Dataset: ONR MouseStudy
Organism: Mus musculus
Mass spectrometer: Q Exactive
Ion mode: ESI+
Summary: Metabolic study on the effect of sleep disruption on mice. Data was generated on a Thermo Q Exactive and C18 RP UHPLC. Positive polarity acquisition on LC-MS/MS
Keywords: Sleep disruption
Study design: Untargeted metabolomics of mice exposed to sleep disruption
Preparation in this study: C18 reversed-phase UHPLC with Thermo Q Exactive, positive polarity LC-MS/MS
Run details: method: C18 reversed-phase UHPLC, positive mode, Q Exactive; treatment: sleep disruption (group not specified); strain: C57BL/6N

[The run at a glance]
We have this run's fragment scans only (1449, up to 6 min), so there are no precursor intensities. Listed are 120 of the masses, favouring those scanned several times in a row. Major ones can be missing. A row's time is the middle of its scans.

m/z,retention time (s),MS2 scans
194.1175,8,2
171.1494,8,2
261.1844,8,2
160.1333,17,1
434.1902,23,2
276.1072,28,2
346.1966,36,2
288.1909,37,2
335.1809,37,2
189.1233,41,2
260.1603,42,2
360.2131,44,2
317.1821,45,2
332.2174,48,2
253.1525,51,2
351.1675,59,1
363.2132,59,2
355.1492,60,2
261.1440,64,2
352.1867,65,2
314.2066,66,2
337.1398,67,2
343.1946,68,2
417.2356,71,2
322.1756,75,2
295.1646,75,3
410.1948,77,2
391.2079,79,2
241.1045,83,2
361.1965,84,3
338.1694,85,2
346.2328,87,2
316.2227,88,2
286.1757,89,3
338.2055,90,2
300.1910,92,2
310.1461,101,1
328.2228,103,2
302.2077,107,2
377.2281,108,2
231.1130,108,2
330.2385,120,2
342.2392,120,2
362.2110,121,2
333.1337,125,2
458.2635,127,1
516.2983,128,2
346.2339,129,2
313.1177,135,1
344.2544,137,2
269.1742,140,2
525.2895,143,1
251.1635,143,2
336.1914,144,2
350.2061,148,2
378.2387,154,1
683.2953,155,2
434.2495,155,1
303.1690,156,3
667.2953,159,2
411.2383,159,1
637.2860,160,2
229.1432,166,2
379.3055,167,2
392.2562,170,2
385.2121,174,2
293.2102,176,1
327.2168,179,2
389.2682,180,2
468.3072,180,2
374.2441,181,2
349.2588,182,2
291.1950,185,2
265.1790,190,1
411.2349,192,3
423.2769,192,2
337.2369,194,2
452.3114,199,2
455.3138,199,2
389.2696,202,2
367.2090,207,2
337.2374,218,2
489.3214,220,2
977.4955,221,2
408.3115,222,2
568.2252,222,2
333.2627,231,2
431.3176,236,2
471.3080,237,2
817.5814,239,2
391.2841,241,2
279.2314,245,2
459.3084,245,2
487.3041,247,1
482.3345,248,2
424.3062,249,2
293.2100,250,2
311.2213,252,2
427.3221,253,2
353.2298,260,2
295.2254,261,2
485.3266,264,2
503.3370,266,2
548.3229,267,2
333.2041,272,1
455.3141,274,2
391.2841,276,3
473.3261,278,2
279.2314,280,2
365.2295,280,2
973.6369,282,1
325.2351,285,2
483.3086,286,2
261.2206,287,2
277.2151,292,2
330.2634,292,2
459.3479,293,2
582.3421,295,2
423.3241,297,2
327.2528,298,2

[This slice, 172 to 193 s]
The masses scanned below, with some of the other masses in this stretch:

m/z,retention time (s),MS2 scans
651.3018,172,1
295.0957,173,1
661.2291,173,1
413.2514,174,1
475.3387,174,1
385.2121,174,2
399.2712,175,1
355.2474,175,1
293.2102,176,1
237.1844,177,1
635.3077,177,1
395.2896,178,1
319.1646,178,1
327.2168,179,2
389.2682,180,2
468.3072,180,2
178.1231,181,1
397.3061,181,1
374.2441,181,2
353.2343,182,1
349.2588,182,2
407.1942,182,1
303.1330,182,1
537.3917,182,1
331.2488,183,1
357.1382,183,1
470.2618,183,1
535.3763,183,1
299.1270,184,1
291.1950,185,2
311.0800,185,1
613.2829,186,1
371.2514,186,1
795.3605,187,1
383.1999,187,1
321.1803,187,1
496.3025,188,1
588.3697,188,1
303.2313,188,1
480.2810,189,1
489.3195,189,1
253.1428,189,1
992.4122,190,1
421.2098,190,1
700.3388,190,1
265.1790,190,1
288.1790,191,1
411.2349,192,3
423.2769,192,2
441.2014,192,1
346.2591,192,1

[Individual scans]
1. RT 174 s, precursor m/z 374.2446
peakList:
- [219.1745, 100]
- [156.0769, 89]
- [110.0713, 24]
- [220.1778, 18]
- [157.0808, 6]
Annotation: Fragments: 219.1745 C15H23O+, 156.0769 C6H10N3O2+. C21H32N3O3+; most likely C21H31N3O3 as [M+H]+. No structure assigned. Estimated probability 0.98. Likely class: Carboxylic acids and derivatives.
Chance of each structure for C21H31N3O3 [M+H]+: 0.20 CC(C)(C)c1cc(CNC(Cc2cnc[nH]2)C(=O)O)cc(C(C)(C)C)c1O (in silico); 0.80 other

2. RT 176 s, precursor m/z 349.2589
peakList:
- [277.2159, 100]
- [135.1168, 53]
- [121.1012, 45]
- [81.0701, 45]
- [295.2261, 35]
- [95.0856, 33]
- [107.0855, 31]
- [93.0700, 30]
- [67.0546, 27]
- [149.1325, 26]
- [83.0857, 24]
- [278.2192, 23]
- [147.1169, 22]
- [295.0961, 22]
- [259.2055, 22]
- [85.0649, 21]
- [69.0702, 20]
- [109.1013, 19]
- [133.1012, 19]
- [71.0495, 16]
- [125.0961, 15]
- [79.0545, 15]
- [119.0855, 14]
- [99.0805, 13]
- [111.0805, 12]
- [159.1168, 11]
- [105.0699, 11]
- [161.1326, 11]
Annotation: Fragment formulas: 295.2261 C18H31O3+, 277.2159 C18H29O2+, 135.1168 C10H15+, 81.0701 C6H9+. C18H37O6+; most likely C18H36O6 as [M+H]+. No structure assigned. Estimated probability 0.98. Likely class: Fatty Acyls.
Chance of each structure for C18H36O6 [M+H]+: 0.19 9,10,12,13-Tetrahydroxyoctadecanoic acid, CCCCCC(O)C(O)CC(O)C(O)CCCCCCCC(=O)O; 0.05 O=C(O)CCCCCCCC(O)CCC(O)C(O)CCCCCO (in silico); 0.76 other

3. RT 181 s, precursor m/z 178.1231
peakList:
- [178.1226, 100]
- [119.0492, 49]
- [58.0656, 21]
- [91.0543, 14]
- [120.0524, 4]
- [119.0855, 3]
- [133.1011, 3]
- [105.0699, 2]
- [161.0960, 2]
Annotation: Peaks explained: 119.0492 C8H7O+, 58.0656 C3H8N+. Composition C11H16NO+; not identified further. Estimated probability 1.00.
Chance of each structure for C11H16NO [M]+: 0.16 (2-formylphenyl)methyl-trimethylazanium, C[N+](C)(C)Cc1ccccc1C=O; 0.09 trimethyl(phenacyl)azanium, C[N+](C)(C)CC(=O)c1ccccc1; 0.06 (3-formylphenyl)methyl-trimethylazanium, C[N+](C)(C)Cc1cccc(C=O)c1; 0.69 other

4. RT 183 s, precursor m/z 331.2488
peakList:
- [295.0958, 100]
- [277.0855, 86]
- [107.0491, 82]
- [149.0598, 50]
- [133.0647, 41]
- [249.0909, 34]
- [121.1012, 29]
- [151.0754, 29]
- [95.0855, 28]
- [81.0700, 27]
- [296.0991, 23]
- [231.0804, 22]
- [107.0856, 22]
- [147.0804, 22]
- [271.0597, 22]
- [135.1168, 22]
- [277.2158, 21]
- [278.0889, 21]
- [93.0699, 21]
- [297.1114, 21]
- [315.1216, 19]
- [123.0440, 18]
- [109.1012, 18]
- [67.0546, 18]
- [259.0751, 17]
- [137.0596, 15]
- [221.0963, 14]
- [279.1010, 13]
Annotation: Fragments: 151.0754 C9H11O2+, 149.0598 C9H9O2+, 133.0647 C9H9O+, 107.0491 C7H7O+, 95.0855 C7H11+, 81.0700 C6H9+. Best ion formula, uncertain: C18H35O5+. Estimated probability 0.50.

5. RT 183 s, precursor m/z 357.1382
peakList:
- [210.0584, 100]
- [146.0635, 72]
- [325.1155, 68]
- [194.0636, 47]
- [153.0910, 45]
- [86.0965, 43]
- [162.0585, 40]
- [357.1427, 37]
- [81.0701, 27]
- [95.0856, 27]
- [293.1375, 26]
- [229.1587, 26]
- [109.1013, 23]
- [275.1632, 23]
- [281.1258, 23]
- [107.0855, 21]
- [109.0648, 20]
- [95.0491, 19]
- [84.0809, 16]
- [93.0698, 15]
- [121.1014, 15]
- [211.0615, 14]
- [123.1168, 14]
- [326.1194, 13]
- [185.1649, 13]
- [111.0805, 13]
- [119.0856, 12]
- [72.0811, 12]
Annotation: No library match. No formula scored well. Fragments with one fitting formula: 109.1013 C8H13+, 107.0855 C8H11+, 95.0856 C7H11+, 86.0965 C5H12N+, 81.0701 C6H9+.

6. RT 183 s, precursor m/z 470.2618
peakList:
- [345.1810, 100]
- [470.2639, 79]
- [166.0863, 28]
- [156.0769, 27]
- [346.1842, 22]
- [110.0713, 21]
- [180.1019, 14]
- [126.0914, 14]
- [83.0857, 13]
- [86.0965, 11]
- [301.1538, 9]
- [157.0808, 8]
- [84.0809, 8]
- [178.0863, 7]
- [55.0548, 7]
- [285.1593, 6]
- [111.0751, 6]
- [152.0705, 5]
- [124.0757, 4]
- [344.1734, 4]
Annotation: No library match. No formula scored well. Fragments with one fitting formula: 86.0965 C5H12N+, 84.0809 C5H10N+, 83.0857 C6H11+, 55.0548 C4H7+.

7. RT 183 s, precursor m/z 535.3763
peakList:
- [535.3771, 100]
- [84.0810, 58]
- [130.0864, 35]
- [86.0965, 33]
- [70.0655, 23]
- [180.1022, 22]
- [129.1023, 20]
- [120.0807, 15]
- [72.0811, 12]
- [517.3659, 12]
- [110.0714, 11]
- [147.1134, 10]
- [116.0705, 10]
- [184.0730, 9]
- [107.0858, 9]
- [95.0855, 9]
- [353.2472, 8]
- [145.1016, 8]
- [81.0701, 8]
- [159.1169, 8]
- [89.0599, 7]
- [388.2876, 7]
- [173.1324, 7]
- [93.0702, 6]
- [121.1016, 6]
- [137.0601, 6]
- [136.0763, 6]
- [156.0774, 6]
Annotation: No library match. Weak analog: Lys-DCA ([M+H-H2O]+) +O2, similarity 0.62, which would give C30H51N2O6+. Tentative formulas, best first: C27H55N2O6S+ 0.66; C30H51N2O6+ 0.28. Top candidate: [M+H]+ of C27H54N2O6S. Assuming C27H55N2O6S+: assigned ions: 180.1022 C10H14NO2+, 130.0864 C6H12NO2+, 120.0807 C8H10N+, 86.0965 C5H12N+, 84.0810 C5H10N+, 70.0655 C4H8N+. Precursor loses H2O to 517.3659.

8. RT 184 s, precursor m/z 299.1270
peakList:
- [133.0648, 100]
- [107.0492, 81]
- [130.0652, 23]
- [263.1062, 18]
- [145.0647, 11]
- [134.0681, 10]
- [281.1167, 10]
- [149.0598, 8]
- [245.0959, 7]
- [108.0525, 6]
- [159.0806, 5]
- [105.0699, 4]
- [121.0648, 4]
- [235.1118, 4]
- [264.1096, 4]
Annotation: Neutral losses: H4O2 (two waters) to 263.1062. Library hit: Enterolactone; C18H18O4; [M+H]+; O=C1OCC(Cc2cccc(O)c2)C1Cc1cccc(O)c1.

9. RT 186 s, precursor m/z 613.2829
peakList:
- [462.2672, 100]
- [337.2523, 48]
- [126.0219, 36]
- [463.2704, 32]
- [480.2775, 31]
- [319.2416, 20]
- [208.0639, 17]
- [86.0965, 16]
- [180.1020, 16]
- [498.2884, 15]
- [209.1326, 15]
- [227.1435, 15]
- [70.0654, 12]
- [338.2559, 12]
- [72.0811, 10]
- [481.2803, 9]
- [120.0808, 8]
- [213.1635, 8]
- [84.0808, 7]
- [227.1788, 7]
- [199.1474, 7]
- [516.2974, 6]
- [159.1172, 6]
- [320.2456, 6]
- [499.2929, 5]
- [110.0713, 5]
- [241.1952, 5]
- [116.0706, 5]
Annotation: Assigned ions: 480.2775 C22H42NO10+, 462.2672 C22H40NO9+, 208.0639 C7H14NO4S+, 180.1020 C10H14NO2+, 126.0219 C2H8NO3S+, 86.0965 C5H12N+. [M+NH4]+ of C26H45NO10S2; a weak lead is 3-Sulfocholyltaurine, CC(CCC(=O)NCCS(=O)(=O)O)C1CCC2C3C(O)CC4CC(OS(=O)(=O)O)CCC4(C)C3CC(O)C12C or something close to it. Estimated probability 0.52. Likely class: Steroids and steroid derivatives.
Chance of each structure for C26H45NO10S2 [M+NH4]+: 0.28 3-Sulfocholyltaurine, CC(CCC(=O)NCCS(=O)(=O)O)C1CCC2C3C(O)CC4CC(OS(=O)(=O)O)CCC4(C)C3CC(O)C12C; 0.14 CC(CCC(=O)NCCS(=O)(=O)O)C1CCC2C3C(OS(=O)(=O)O)CC4CC(O)CCC4(C)C3CC(O)C12C; 0.03 CC(CCC(=O)NCCS(=O)(=O)O)C1CCC2C3C(O)CC4CC(O)CCC4(C)C3CC(OS(=O)(=O)O)C12C (in silico); 0.55 other

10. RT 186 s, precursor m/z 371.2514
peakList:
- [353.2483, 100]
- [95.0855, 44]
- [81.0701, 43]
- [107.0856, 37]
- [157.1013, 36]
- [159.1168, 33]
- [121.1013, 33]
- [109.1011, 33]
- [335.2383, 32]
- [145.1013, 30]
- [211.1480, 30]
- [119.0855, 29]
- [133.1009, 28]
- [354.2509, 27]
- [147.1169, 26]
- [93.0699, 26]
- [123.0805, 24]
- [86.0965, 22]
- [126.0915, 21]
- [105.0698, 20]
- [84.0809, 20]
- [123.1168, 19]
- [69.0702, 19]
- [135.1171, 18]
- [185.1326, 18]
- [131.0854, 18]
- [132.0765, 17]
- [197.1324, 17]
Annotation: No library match. No formula scored well. Fragments with one fitting formula: 159.1168 C12H15+, 157.1013 C12H13+, 107.0856 C8H11+, 95.0855 C7H11+, 81.0701 C6H9+.

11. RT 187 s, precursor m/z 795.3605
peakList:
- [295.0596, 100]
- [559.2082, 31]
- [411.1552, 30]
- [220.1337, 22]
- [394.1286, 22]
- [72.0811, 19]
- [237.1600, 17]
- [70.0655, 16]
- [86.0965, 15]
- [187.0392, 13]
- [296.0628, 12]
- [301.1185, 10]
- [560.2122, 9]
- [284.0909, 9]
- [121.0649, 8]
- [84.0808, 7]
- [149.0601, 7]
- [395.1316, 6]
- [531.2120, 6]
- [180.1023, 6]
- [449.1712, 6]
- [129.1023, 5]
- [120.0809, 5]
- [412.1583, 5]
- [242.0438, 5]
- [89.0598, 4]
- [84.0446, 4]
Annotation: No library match. No formula scored well. Fragments with one fitting formula: 121.0649 C8H9O+, 86.0965 C5H12N+, 84.0808 C5H10N+, 72.0811 C4H10N+, 70.0655 C4H8N+.

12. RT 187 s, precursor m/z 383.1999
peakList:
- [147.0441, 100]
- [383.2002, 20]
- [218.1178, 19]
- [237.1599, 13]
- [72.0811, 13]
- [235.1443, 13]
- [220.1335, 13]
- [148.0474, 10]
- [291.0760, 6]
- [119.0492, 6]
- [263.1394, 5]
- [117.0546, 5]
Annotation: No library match. Tentative formulas, best first: C19H31N2O4S+ 0.57. Top candidate: [M+H]+ of C19H30N2O4S. Assuming C19H31N2O4S+: fragments: 237.1599 C13H21N2O2+, 218.1178 C13H16NO2+, 147.0441 C9H7O2+, 72.0811 C4H10N+.

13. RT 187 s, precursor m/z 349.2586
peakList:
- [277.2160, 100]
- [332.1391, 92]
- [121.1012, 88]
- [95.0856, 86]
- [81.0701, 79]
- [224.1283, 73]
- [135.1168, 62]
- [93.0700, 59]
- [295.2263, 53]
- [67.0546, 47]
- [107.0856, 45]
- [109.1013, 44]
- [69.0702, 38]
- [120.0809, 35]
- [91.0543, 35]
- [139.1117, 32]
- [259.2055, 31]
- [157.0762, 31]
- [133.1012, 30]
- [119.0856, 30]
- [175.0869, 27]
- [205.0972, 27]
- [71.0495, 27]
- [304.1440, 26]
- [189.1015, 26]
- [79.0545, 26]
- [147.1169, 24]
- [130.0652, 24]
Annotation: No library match. No formula scored well. Precursor loses 3 H2O to 295.2263. Fragments with one fitting formula: 135.1168 C10H15+, 95.0856 C7H11+, 93.0700 C7H9+, 81.0701 C6H9+, 67.0546 C5H7+.

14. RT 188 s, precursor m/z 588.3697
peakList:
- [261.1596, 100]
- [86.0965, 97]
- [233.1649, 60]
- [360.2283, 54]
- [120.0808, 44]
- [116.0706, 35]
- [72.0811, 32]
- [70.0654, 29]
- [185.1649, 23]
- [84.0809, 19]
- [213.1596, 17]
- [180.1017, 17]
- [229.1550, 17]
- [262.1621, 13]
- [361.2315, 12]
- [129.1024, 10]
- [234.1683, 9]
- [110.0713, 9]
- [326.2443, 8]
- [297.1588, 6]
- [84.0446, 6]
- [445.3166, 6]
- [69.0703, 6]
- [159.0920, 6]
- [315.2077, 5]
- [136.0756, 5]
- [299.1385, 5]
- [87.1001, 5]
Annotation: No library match. No formula scored well. Fragments with one fitting formula: 120.0808 C8H10N+, 116.0706 C5H10NO2+, 86.0965 C5H12N+, 72.0811 C4H10N+, 70.0654 C4H8N+.

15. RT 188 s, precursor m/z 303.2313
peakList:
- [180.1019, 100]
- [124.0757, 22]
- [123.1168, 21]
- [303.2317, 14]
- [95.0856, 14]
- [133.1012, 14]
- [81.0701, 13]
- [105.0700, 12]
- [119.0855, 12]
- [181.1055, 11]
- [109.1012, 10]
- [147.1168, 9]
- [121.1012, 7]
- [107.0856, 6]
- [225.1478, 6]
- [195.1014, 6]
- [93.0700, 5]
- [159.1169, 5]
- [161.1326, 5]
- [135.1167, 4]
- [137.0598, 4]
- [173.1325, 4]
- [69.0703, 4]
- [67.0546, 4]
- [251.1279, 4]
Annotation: Composition C20H31O2+; not identified further. Another ion of the same compound would help confirm this. Much of the strong signal is not assigned to this ion.

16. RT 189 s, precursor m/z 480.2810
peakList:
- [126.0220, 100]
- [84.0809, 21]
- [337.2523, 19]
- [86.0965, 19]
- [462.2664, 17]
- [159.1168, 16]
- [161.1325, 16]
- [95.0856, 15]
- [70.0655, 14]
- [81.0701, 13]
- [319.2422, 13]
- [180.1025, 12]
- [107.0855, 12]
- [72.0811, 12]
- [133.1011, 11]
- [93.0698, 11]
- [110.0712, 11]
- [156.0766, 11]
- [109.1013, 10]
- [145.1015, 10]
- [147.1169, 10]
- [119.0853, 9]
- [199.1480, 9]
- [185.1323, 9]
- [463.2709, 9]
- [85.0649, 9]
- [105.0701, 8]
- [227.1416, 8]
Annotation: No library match. Tentative formulas, best first: C23H38N5O6+ 0.19. Fragments with one fitting formula: 161.1325 C12H17+, 159.1168 C12H15+, 95.0856 C7H11+, 86.0965 C5H12N+, 84.0809 C5H10N+.

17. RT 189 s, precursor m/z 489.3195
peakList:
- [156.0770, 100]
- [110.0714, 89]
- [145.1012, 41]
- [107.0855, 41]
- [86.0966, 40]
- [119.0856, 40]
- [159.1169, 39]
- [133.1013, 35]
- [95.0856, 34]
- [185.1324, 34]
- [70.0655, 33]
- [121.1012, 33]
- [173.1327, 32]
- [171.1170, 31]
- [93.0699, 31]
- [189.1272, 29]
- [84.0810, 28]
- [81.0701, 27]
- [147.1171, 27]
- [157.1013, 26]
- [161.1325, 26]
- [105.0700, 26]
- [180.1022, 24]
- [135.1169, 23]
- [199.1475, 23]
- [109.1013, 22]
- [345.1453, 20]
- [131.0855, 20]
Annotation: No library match. No formula scored well. Fragments with one fitting formula: 159.1169 C12H15+, 145.1012 C11H13+, 119.0856 C9H11+, 107.0855 C8H11+, 86.0966 C5H12N+.

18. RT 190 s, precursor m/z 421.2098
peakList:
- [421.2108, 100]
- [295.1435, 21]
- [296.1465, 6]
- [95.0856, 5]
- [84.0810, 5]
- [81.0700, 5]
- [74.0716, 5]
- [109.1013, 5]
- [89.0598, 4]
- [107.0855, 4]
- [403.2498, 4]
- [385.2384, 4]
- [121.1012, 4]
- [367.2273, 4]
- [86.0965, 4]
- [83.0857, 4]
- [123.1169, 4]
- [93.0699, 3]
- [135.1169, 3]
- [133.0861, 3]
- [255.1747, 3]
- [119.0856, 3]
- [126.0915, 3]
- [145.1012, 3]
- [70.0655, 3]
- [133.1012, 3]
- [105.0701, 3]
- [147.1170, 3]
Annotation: C23H30N2NaO4+; most likely C23H30N2O4 as [M+Na]+. No structure assigned. Another ion of the same compound would help confirm this. Estimated probability 0.87.

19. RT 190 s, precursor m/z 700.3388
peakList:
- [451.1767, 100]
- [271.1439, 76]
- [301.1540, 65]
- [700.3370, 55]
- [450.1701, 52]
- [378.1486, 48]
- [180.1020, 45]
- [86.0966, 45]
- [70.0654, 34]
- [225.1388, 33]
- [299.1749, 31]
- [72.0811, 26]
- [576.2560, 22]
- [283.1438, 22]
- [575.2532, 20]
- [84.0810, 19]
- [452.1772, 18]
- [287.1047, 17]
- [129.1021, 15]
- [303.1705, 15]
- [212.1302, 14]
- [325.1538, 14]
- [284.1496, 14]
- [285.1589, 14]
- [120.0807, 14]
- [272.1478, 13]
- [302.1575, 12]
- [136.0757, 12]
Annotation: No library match. No formula scored well. Fragments with one fitting formula: 120.0807 C8H10N+, 86.0966 C5H12N+, 84.0810 C5H10N+, 72.0811 C4H10N+, 70.0654 C4H8N+.

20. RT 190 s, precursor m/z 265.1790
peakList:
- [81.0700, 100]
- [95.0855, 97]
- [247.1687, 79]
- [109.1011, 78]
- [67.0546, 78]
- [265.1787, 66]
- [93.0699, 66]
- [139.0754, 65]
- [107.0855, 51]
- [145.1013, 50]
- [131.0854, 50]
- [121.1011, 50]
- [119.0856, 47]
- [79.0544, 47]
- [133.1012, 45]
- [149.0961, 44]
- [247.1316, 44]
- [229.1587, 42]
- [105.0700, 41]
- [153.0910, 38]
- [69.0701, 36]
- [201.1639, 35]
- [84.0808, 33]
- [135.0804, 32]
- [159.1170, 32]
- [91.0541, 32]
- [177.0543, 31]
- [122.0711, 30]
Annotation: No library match. No formula scored well. Precursor loses H2O to 247.1687, 2 H2O to 229.1587, CH2O2 + H2O to 201.1639. Fragments with one fitting formula: 109.1011 C8H13+, 95.0855 C7H11+, 93.0699 C7H9+, 81.0700 C6H9+, 67.0546 C5H7+.

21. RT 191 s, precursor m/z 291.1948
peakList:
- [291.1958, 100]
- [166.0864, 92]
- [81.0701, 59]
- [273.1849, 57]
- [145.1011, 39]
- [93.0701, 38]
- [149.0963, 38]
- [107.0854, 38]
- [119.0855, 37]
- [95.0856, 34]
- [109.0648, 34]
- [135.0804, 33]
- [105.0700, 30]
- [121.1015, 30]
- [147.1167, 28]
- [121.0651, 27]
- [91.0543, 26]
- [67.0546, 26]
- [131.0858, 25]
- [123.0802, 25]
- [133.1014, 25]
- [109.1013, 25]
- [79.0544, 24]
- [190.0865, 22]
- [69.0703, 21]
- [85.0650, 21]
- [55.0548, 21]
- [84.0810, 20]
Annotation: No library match. No formula scored well. Precursor loses H2O to 273.1849. Fragments with one fitting formula: 149.0963 C10H13O+, 145.1011 C11H13+, 107.0854 C8H11+, 93.0701 C7H9+, 81.0701 C6H9+.

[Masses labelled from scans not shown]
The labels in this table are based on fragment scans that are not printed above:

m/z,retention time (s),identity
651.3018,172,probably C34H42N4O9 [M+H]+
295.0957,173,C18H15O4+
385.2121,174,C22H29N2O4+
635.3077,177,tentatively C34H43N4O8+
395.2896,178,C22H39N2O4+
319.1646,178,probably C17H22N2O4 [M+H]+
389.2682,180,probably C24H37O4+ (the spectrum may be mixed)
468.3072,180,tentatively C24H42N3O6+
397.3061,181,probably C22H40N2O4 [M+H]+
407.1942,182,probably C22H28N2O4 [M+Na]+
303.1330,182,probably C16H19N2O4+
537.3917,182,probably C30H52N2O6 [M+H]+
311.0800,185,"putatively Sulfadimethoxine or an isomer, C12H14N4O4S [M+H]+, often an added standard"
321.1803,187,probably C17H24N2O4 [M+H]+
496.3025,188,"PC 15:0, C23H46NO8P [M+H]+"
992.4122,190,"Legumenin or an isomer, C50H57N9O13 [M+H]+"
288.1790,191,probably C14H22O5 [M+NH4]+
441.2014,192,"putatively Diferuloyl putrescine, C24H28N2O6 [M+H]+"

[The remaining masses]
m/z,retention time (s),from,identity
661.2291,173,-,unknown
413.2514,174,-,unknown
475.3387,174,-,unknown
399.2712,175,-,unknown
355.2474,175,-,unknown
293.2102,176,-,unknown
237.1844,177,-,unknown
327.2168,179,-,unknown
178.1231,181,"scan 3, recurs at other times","C11H16NO+ (perhaps background, or a peak's tail)"
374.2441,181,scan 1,probably C21H31N3O3 [M+H]+
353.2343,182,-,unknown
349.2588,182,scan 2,probably C18H36O6 [M+H]+
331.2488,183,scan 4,tentatively C18H35O5+
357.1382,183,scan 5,unknown
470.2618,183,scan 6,unknown
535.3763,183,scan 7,unknown
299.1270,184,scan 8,"putatively Enterolactone, C18H18O4 [M+H]+"
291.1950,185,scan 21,unknown
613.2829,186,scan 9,"tentatively 3-Sulfocholyltaurine or an isomer, C26H45NO10S2 [M+NH4]+"
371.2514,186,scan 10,unknown
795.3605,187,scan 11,unknown
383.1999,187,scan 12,unknown
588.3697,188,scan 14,unknown
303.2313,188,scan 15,probably C20H31O2+ (the spectrum may be mixed)
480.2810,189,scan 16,unknown
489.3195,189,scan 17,unknown
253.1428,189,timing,probably [M+H-H2O]+ of the molecule that gives 288.1790 (C14H22O5)
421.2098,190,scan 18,probably C23H30N2O4 [M+Na]+
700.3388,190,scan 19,unknown
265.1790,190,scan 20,unknown
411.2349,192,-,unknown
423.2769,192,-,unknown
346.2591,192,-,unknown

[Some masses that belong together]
- At 191 s, 2 masses probably come from one molecule, C14H22O5: 288.1790 [M+NH4]+ and 253.1428 [M+H-H2O]+.